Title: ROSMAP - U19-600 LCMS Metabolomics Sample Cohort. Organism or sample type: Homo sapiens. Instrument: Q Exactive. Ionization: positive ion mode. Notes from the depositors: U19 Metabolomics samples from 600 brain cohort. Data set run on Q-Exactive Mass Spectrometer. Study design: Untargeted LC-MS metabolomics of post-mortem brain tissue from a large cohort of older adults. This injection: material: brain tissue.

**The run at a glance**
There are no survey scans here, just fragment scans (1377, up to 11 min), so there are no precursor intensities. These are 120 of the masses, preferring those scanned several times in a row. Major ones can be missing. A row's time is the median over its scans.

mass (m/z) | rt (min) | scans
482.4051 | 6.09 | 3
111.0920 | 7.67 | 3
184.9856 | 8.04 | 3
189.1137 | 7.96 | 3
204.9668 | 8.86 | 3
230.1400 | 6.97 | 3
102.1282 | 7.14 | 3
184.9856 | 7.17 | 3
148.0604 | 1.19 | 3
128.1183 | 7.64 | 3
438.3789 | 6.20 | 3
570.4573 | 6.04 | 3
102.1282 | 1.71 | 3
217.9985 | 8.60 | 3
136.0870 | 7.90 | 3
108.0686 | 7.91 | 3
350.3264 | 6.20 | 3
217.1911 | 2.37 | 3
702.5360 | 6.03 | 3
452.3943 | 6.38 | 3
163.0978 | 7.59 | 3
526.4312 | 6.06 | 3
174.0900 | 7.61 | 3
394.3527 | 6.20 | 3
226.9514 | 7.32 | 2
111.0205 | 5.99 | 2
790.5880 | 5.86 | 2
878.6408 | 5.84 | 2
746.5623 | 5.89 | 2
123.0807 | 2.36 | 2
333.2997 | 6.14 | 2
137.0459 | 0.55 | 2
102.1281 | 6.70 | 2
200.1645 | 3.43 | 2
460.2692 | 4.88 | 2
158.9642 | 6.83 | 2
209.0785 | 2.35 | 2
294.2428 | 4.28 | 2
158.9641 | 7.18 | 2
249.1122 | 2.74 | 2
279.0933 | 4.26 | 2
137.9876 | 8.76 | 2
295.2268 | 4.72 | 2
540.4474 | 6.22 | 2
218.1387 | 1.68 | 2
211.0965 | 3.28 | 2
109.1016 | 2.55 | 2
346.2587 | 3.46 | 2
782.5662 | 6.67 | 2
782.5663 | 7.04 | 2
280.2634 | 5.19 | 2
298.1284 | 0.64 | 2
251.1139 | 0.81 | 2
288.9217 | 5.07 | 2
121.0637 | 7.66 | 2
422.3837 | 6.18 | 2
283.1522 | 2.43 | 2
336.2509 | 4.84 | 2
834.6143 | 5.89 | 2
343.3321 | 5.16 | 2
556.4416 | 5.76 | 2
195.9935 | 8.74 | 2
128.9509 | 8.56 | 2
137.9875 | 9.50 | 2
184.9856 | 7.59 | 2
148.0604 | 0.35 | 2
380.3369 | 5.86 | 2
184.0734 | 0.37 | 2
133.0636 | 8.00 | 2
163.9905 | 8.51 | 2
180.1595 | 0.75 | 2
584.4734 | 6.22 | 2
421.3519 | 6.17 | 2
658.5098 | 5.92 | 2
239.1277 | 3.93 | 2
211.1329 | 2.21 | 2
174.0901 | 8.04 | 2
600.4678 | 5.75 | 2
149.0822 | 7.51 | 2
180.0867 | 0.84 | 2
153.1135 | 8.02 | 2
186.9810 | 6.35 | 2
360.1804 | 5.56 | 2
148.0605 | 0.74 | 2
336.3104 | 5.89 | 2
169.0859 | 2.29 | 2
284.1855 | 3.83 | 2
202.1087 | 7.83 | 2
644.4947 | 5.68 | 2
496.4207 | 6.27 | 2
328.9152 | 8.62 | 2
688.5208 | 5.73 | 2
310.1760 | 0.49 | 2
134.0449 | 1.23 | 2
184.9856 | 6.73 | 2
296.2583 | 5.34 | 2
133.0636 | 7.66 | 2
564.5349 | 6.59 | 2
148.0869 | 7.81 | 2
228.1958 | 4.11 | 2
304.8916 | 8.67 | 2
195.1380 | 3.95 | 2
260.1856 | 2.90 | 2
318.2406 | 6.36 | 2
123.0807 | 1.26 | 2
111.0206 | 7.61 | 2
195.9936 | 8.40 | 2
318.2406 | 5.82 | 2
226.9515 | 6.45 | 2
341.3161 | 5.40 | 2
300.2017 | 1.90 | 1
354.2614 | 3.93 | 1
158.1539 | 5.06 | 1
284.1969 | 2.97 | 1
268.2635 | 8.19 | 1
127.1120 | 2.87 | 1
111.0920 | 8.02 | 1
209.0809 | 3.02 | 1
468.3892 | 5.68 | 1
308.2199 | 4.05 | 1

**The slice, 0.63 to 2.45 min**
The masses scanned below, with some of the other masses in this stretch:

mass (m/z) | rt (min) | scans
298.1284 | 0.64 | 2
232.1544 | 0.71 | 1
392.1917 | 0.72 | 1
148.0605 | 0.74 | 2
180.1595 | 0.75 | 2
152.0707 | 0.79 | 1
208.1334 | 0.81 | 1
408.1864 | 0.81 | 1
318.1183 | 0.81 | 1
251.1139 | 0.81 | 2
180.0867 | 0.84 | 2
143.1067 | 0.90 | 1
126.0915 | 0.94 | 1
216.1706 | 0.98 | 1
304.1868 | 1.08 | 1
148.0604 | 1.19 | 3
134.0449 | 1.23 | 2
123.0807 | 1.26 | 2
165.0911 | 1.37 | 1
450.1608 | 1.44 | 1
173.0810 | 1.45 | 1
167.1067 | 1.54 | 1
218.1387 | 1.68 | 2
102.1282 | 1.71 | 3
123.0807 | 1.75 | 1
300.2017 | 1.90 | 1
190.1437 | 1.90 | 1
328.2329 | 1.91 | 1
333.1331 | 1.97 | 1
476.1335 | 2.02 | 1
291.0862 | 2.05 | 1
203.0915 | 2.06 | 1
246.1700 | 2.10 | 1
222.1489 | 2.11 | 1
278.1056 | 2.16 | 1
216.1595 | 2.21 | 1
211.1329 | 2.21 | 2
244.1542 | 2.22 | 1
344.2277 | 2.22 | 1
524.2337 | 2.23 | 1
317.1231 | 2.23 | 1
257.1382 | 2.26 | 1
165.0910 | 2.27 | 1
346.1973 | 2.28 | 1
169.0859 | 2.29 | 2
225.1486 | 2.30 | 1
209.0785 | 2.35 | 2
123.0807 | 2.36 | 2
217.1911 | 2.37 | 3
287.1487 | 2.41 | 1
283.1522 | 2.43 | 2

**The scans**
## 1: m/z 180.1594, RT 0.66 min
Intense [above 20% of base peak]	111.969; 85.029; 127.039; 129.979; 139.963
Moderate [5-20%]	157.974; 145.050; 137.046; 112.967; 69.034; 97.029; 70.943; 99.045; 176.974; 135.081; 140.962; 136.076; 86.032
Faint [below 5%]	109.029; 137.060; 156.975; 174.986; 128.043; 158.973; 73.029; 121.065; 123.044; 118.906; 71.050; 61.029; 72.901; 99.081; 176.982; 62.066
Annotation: Reads as inorganic or metal-containing ion. A better scan would help confirm this. (p = 0.78)

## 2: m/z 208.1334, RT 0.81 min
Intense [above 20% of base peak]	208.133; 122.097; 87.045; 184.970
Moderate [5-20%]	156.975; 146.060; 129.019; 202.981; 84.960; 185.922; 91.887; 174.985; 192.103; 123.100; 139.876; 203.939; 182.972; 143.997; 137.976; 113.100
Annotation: Ion formula C12H18NO2+; adduct and structure open. (p = 0.98).
Ranked candidates for C12H18NO2 [M]+:
- 4-(2,4,6-trimethylpyridin-1-ium-1-yl)butanoic acid, Cc1cc(C)[n+](CCCC(=O)O)c(C)c1, p=0.44
- none of these, p=0.56
Fragment ions:
- m/z 87.045 C4H7O2+
- m/z 122.097 C8H12N+ (loss of C4H6O2)
- m/z 146.060 C9H8NO+
- m/z 192.103 C11H14NO2+ (loss of CH4)
- m/z 208.133 precursor

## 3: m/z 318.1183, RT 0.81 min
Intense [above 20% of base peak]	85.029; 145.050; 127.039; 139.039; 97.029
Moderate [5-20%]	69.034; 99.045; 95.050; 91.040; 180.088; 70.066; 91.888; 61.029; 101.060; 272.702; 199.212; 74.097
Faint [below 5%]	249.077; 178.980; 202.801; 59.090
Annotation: Ion formula C13H20NO8+; adduct and structure open. (p = 1.00). Likely class: Organooxygen compounds.
Fragment ions:
- m/z 61.029 C2H5O2+
- m/z 69.034 C4H5O+
- m/z 85.029 C4H5O2+
- m/z 91.040 C3H7O3+
- m/z 95.050 C6H7O+
- m/z 97.029 C5H5O2+
- m/z 99.045 C5H7O2+
- m/z 101.060 C5H9O2+
- m/z 127.039 C6H7O3+
- m/z 139.039 C7H7O3+
- m/z 145.050 C6H9O4+
- m/z 180.088 C6H14NO5+

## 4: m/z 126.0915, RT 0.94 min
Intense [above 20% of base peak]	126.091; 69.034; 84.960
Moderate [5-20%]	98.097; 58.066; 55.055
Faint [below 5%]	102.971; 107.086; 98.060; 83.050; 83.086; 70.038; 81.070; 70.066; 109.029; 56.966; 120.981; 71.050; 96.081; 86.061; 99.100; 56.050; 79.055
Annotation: Ion formula C7H12NO+; adduct and structure open. (p = 1.00).
Fragment ions:
- m/z 55.055 C4H7+ (loss of C3H5NO)
- m/z 58.066 C3H8N+ (loss of C4H4O)
- m/z 69.034 C4H5O+ (loss of C3H7N)
- m/z 81.070 C6H9+ (loss of CH3NO)
- m/z 83.050 C5H7O+ (loss of C2H5N)
- m/z 83.086 C6H11+ (loss of HNCO)
- m/z 98.060 C5H8NO+ (loss of C2H4)
- m/z 98.097 C6H12N+ (loss of CO)
- m/z 126.091 precursor

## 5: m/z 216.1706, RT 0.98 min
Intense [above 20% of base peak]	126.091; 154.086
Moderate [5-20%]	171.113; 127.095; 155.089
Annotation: Ion formula C10H22N3O2+; adduct and structure open. (p = 0.94).
Fragment ions:
- m/z 126.091 C7H12NO+ (loss of C3H10N2O)
- m/z 171.113 C8H15N2O2+ (loss of C2H7N)

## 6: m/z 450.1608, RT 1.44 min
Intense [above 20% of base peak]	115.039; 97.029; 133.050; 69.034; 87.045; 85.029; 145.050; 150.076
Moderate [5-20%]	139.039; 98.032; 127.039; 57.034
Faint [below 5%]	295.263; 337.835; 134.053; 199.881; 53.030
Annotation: Ion formula C18H28NO12+; adduct and structure open. (p = 1.00).
Fragment ions:
- m/z 57.034 C3H5O+
- m/z 69.034 C4H5O+
- m/z 85.029 C4H5O2+
- m/z 87.045 C4H7O2+
- m/z 97.029 C5H5O2+
- m/z 115.039 C5H7O3+
- m/z 127.039 C6H7O3+
- m/z 133.050 C5H9O4+
- m/z 139.039 C7H7O3+
- m/z 145.050 C6H9O4+
- m/z 150.076 C5H12NO4+

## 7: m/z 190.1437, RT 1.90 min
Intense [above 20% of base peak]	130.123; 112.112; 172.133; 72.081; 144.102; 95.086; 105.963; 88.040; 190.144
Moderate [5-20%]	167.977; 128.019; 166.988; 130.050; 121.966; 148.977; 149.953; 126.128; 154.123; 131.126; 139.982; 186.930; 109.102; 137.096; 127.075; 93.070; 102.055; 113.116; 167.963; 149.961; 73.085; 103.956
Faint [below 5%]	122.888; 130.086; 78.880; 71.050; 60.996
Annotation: Likely formula C9H19NO3 ([M+H]+, ion C9H20NO3+). (p = 0.98).
Ranked candidates for C9H19NO3 [M+H]+:
- CCCCCC(O)C(N)CC(=O)O (in silico), p=0.13
- CCCCC(O)CC(N)CC(=O)O (in silico), p=0.04
- none of these, p=0.83
Fragment ions:
- m/z 71.050 C4H7O+
- m/z 72.081 C4H10N+
- m/z 88.040 C3H6NO2+
- m/z 93.070 C7H9+
- m/z 95.086 C7H11+
- m/z 102.055 C4H8NO2+ (loss of C5H12O)
- m/z 109.102 C8H13+
- m/z 112.112 C7H14N+ (loss of C2H6O3)
- m/z 126.128 C8H16N+ (loss of CH2O2 + H2O)
- m/z 127.075 C7H11O2+
- m/z 130.086 C6H12NO2+ (loss of C3H8O)
- m/z 130.123 C7H16NO+ (loss of C2H4O2)
- m/z 137.096 C9H13O+ (loss of 2 H2O + NH3)
- m/z 144.102 C7H14NO2+ (loss of C2H6O)
- m/z 154.123 C9H16NO+ (loss of 2 H2O)
- m/z 172.133 C9H18NO2+ (loss of H2O)
- m/z 190.144 precursor

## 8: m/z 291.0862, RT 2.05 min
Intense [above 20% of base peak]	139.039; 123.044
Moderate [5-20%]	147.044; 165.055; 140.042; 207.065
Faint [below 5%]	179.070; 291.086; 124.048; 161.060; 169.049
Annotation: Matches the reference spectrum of epicatechin. Formula C15H14O6, ion [M+H]+, structure OC1Cc2c(O)cc(O)cc2OC1c1ccc(O)c(O)c1. The isomer 3`,4,4`,5,7-Pentahydroxyflavan (Oc1cc(O)c2c(c1)OC(c1ccc(O)c(O)c1)CC2O) fits about as well.
Fragment ions:
- m/z 123.044 C7H7O2+
- m/z 139.039 C7H7O3+
- m/z 147.044 C9H7O2+
- m/z 161.060 C10H9O2+
- m/z 165.055 C9H9O3+
- m/z 169.049 C8H9O4+
- m/z 179.070 C10H11O3+
- m/z 207.065 C11H11O4+ (loss of C4H4O2)
- m/z 291.086 precursor

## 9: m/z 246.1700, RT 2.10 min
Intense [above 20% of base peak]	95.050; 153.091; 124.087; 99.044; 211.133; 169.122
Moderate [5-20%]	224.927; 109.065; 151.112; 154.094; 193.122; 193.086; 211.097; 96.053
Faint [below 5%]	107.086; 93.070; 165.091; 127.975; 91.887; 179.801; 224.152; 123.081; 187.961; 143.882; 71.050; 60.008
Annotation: Likely formula C12H20O4 ([M+NH4]+, ion C12H24NO4+). (p = 0.97).
Fragment ions:
- m/z 95.050 C6H7O+
- m/z 99.044 C5H7O2+
- m/z 107.086 C8H11+
- m/z 109.065 C7H9O+
- m/z 151.112 C10H15O+
- m/z 153.091 C9H13O2+
- m/z 169.122 C10H17O2+ (loss of C2H7NO2)
- m/z 193.122 C12H17O2+ (loss of 2 H2O + NH3)
- m/z 211.133 C12H19O3+ (loss of H2O + NH3)

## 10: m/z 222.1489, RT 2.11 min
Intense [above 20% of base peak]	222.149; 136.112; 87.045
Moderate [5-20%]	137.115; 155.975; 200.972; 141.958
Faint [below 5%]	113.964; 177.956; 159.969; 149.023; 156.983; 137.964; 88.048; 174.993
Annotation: Ion formula C13H20NO2+; adduct and structure open. (p = 0.91).
Fragment ions:
- m/z 87.045 C4H7O2+
- m/z 136.112 C9H14N+ (loss of C4H6O2)
- m/z 222.149 precursor

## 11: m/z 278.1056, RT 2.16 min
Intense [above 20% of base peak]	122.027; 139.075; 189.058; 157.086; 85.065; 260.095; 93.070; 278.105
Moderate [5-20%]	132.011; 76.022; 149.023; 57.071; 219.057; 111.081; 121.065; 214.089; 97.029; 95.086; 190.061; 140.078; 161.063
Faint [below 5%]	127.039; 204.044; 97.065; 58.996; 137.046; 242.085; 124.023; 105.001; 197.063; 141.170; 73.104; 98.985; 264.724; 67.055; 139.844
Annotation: Likely formula C11H19NO5S ([M+H]+, ion C11H20NO5S+). (p = 0.97).
Fragment ions:
- m/z 57.071 C4H9+
- m/z 58.996 C2H3S+
- m/z 76.022 C2H6NS+
- m/z 85.065 C5H9O+
- m/z 93.070 C7H9+
- m/z 95.086 C7H11+
- m/z 97.029 C5H5O2+
- m/z 97.065 C6H9O+
- m/z 111.081 C7H11O+
- m/z 121.065 C8H9O+
- m/z 122.027 C3H8NO2S+
- m/z 127.039 C6H7O3+
- m/z 132.011 C4H6NO2S+
- m/z 139.075 C8H11O2+
- m/z 149.023 C8H5O3+
- m/z 157.086 C8H13O3+
- m/z 161.063 C7H13O2S+
- m/z 189.058 C8H13O3S+ (loss of C3H7NO2)
- m/z 260.095 C11H18NO4S+ (loss of H2O)
- m/z 278.105 precursor

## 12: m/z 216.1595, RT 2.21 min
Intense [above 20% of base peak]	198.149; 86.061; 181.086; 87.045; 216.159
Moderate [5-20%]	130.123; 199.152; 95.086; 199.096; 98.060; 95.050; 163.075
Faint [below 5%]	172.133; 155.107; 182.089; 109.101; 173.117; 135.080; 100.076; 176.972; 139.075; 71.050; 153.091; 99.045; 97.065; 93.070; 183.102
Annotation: Likely formula C11H21NO3 ([M+H]+, ion C11H22NO3+). (p = 0.95).
Fragment ions:
- m/z 86.061 C4H8NO+
- m/z 87.045 C4H7O2+
- m/z 95.050 C6H7O+
- m/z 95.086 C7H11+
- m/z 98.060 C5H8NO+
- m/z 130.123 C7H16NO+ (loss of C4H6O2)
- m/z 155.107 C9H15O2+ (loss of C2H7NO)
- m/z 172.133 C9H18NO2+ (loss of C2H4O)
- m/z 198.149 C11H20NO2+ (loss of H2O)
- m/z 216.159 precursor

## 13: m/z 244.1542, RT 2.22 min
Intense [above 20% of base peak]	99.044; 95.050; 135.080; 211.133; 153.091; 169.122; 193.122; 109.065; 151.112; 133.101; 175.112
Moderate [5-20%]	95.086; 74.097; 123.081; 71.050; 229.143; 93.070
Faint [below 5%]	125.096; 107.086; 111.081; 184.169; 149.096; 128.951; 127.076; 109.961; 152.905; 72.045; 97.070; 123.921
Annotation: Ion formula C12H22NO4+; adduct and structure open. (p = 0.99).
Fragment ions:
- m/z 71.050 C4H7O+
- m/z 74.097 C4H12N+
- m/z 93.070 C7H9+
- m/z 95.050 C6H7O+
- m/z 95.086 C7H11+
- m/z 99.044 C5H7O2+
- m/z 107.086 C8H11+
- m/z 109.065 C7H9O+
- m/z 111.081 C7H11O+
- m/z 123.081 C8H11O+
- m/z 125.096 C8H13O+
- m/z 133.101 C10H13+
- m/z 135.080 C9H11O+
- m/z 151.112 C10H15O+ (loss of C2H7NO3)
- m/z 153.091 C9H13O2+ (loss of C3H9NO2)
- m/z 169.122 C10H17O2+ (loss of C2H5NO2)

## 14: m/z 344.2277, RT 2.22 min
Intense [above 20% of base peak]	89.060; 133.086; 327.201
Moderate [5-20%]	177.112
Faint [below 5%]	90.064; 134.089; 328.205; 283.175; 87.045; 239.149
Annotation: Best structure, with high confidence: heptaethylene glycol, OCCOCCOCCOCCOCCOCCOCCO (C14H30O8, [M+NH4]+). (p = 0.96). Likely class: Organooxygen compounds.
Ranked candidates for C14H30O8 [M+NH4]+:
- heptaethylene glycol, OCCOCCOCCOCCOCCOCCOCCO, p=0.96
- none of these, p=0.04
Fragment ions:
- m/z 89.060 C4H9O2+ (*CCOCCO)
- m/z 133.086 C6H13O3+ (*CCOCCOCCO)
- m/z 177.112 C8H17O4+ (*CCOCCOCCOCCO)

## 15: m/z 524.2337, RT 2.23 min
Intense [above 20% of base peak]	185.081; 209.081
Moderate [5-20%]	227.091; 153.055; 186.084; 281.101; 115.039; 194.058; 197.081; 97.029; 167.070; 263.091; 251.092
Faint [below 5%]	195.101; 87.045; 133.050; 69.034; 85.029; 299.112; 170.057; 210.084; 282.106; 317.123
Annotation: Likely formula C22H34O13 ([M+NH4]+, ion C22H38NO13+). (p = 0.97).
Fragment ions:
- m/z 87.045 C4H7O2+
- m/z 97.029 C5H5O2+
- m/z 115.039 C5H7O3+
- m/z 153.055 C8H9O3+
- m/z 167.070 C9H11O3+
- m/z 185.081 C9H13O4+
- m/z 195.101 C11H15O3+
- m/z 197.081 C10H13O4+
- m/z 209.081 C11H13O4+
- m/z 227.091 C11H15O5+
- m/z 251.092 C13H15O5+

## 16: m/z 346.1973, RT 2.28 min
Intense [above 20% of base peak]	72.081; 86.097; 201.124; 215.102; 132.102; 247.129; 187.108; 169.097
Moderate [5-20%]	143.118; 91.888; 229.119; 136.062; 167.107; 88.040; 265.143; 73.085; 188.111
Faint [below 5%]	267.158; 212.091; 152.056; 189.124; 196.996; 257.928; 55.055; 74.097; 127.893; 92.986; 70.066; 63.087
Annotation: Likely formula C15H27N3O6 ([M+H]+, ion C15H28N3O6+). (p = 0.96).
Ranked candidates for C15H27N3O6 [M+H]+:
- Val-Asp-Ile, CCC(C)C(NC(=O)C(CC(=O)O)NC(=O)C(N)C(C)C)C(=O)O, p=0.09
- Val-Asp-Leu, CC(C)CC(NC(=O)C(CC(=O)O)NC(=O)C(N)C(C)C)C(=O)O, p=0.07
- none of these, p=0.84
Fragment ions:
- m/z 55.055 C4H7+
- m/z 72.081 C4H10N+
- m/z 74.097 C4H12N+
- m/z 86.097 C5H12N+
- m/z 88.040 C3H6NO2+
- m/z 132.102 C6H14NO2+
- m/z 136.062 C4H10NO4+
- m/z 143.118 C7H15N2O+
- m/z 152.056 C4H10NO5+
- m/z 167.107 C10H15O2+
- m/z 169.097 C8H13N2O2+
- m/z 187.108 C8H15N2O3+
- m/z 189.124 C8H17N2O3+
- m/z 201.124 C9H17N2O3+
- m/z 215.102 C9H15N2O4+
- m/z 229.119 C10H17N2O4+
- m/z 247.129 C10H19N2O5+ (loss of C5H9NO)

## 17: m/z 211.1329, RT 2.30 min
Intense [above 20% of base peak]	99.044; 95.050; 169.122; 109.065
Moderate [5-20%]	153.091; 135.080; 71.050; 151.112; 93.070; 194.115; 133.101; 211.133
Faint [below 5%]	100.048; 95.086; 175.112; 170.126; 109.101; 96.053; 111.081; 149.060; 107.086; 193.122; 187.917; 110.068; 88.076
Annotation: Ion formula C12H19O3+; adduct and structure open. (p = 1.00).
Fragment ions:
- m/z 71.050 C4H7O+
- m/z 93.070 C7H9+
- m/z 95.050 C6H7O+
- m/z 95.086 C7H11+
- m/z 99.044 C5H7O2+
- m/z 109.065 C7H9O+
- m/z 133.101 C10H13+ (loss of C2H6O3)
- m/z 135.080 C9H11O+ (loss of C3H8O2)
- m/z 151.112 C10H15O+ (loss of C2H4O2)
- m/z 153.091 C9H13O2+ (loss of C3H6O)
- m/z 169.122 C10H17O2+ (loss of C2H2O)
- m/z 211.133 precursor

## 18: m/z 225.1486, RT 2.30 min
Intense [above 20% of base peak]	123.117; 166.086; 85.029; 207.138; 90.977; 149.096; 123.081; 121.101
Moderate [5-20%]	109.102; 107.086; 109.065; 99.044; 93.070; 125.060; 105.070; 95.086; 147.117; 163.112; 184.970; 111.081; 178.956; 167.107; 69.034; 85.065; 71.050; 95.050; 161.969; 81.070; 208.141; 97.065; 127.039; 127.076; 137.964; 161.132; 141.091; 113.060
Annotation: Likely formula C13H20O3 ([M+H]+, ion C13H21O3+). (p = 0.95).
Fragment ions:
- m/z 69.034 C4H5O+
- m/z 71.050 C4H7O+
- m/z 81.070 C6H9+
- m/z 85.029 C4H5O2+
- m/z 85.065 C5H9O+
- m/z 93.070 C7H9+
- m/z 95.050 C6H7O+
- m/z 95.086 C7H11+
- m/z 97.065 C6H9O+
- m/z 99.044 C5H7O2+
- m/z 105.070 C8H9+
- m/z 107.086 C8H11+
- m/z 109.065 C7H9O+
- m/z 109.102 C8H13+
- m/z 111.081 C7H11O+
- m/z 113.060 C6H9O2+
- m/z 121.101 C9H13+
- m/z 123.081 C8H11O+
- m/z 123.117 C9H15+
- m/z 125.060 C7H9O2+
- m/z 127.039 C6H7O3+ (loss of C7H14)
- m/z 127.076 C7H11O2+ (loss of C6H10O)
- m/z 141.091 C8H13O2+ (loss of C5H8O)
- m/z 147.117 C11H15+ (loss of C2H6O3)
- m/z 149.096 C10H13O+ (loss of C3H8O2)
- m/z 161.132 C12H17+ (loss of CH2O2 + H2O)
- m/z 163.112 C11H15O+ (loss of C2H6O2)
- m/z 167.107 C10H15O2+ (loss of C3H6O)
- m/z 207.138 C13H19O2+ (loss of H2O)

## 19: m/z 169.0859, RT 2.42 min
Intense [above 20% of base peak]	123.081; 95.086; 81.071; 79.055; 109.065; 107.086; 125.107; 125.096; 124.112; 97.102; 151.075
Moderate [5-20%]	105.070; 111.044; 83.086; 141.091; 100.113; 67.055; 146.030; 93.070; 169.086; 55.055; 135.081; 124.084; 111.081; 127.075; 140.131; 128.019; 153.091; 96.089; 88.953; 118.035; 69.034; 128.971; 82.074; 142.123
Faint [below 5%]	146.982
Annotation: Ion formula C9H13O3+; adduct and structure open. (p = 1.00).
Fragment ions:
- m/z 55.055 C4H7+
- m/z 67.055 C5H7+
- m/z 69.034 C4H5O+
- m/z 79.055 C6H7+ (loss of C3H6O3)
- m/z 81.071 C6H9+ (loss of C3H4O3)
- m/z 83.086 C6H11+ (loss of C3H2O3)
- m/z 93.070 C7H9+ (loss of C2H4O3)
- m/z 95.086 C7H11+ (loss of C2H2O3)
- m/z 97.102 C7H13+ (loss of C2O3)
- m/z 105.070 C8H9+ (loss of CH2O2 + H2O)
- m/z 107.086 C8H11+ (loss of CH2O3)
- m/z 109.065 C7H9O+ (loss of C2H4O2)
- m/z 111.044 C6H7O2+ (loss of C3H6O)
- m/z 111.081 C7H11O+ (loss of C2H2O2)
- m/z 123.081 C8H11O+ (loss of CH2O2)
- m/z 125.096 C8H13O+ (loss of CO2)
- m/z 127.075 C7H11O2+ (loss of C2H2O)
- m/z 141.091 C8H13O2+ (loss of CO)
- m/z 151.075 C9H11O2+ (loss of H2O)
- m/z 169.086 precursor

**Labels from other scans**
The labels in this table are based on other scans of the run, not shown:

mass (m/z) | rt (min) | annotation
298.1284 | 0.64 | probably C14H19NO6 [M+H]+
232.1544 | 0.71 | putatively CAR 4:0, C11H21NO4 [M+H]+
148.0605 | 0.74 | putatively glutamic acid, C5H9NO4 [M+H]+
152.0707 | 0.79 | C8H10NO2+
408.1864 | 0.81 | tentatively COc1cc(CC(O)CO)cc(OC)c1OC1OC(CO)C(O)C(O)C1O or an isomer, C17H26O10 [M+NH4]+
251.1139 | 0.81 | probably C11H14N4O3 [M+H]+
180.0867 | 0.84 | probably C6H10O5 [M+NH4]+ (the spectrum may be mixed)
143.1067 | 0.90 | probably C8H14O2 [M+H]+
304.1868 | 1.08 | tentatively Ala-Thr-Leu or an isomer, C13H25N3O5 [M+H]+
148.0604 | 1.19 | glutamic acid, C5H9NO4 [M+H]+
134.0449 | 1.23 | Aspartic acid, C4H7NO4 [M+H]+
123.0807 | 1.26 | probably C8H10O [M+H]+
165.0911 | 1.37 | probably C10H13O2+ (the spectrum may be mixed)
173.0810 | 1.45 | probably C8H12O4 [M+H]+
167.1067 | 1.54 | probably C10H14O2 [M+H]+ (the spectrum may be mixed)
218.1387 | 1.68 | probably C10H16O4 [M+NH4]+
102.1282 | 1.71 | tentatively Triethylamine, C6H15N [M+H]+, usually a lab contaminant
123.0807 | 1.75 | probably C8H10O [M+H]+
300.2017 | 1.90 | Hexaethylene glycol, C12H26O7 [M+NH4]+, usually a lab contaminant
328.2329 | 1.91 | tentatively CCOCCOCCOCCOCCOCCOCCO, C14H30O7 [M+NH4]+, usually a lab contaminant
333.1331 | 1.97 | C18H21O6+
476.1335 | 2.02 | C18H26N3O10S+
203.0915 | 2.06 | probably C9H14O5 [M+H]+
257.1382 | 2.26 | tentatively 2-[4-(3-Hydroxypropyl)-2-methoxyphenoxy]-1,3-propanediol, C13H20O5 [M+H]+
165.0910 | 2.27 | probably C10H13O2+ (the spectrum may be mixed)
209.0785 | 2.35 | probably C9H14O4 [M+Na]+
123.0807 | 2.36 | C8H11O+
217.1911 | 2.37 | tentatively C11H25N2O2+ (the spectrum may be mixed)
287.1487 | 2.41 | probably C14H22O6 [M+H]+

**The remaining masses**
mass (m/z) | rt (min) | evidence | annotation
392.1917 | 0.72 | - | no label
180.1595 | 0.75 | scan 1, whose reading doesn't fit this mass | no label
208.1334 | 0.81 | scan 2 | C12H18NO2+
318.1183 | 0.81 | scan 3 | C13H20NO8+
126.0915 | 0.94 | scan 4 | C7H12NO+
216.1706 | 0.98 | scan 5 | C10H22N3O2+
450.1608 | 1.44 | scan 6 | C18H28NO12+
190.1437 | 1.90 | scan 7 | probably C9H19NO3 [M+H]+
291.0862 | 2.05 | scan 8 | putatively epicatechin or an isomer, C15H14O6 [M+H]+
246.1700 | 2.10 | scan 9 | probably C12H20O4 [M+NH4]+
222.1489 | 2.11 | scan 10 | C13H20NO2+
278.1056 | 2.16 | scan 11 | probably C11H19NO5S [M+H]+
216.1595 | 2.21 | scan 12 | probably C11H21NO3 [M+H]+
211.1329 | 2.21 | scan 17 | C12H19O3+
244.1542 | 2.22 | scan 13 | C12H22NO4+
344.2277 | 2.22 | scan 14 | heptaethylene glycol, C14H30O8 [M+NH4]+, usually a lab contaminant
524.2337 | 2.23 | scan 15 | probably C22H34O13 [M+NH4]+
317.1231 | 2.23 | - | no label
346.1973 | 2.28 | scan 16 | probably C15H27N3O6 [M+H]+
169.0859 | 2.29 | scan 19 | C9H13O3+
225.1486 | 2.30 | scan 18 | probably C13H20O3 [M+H]+
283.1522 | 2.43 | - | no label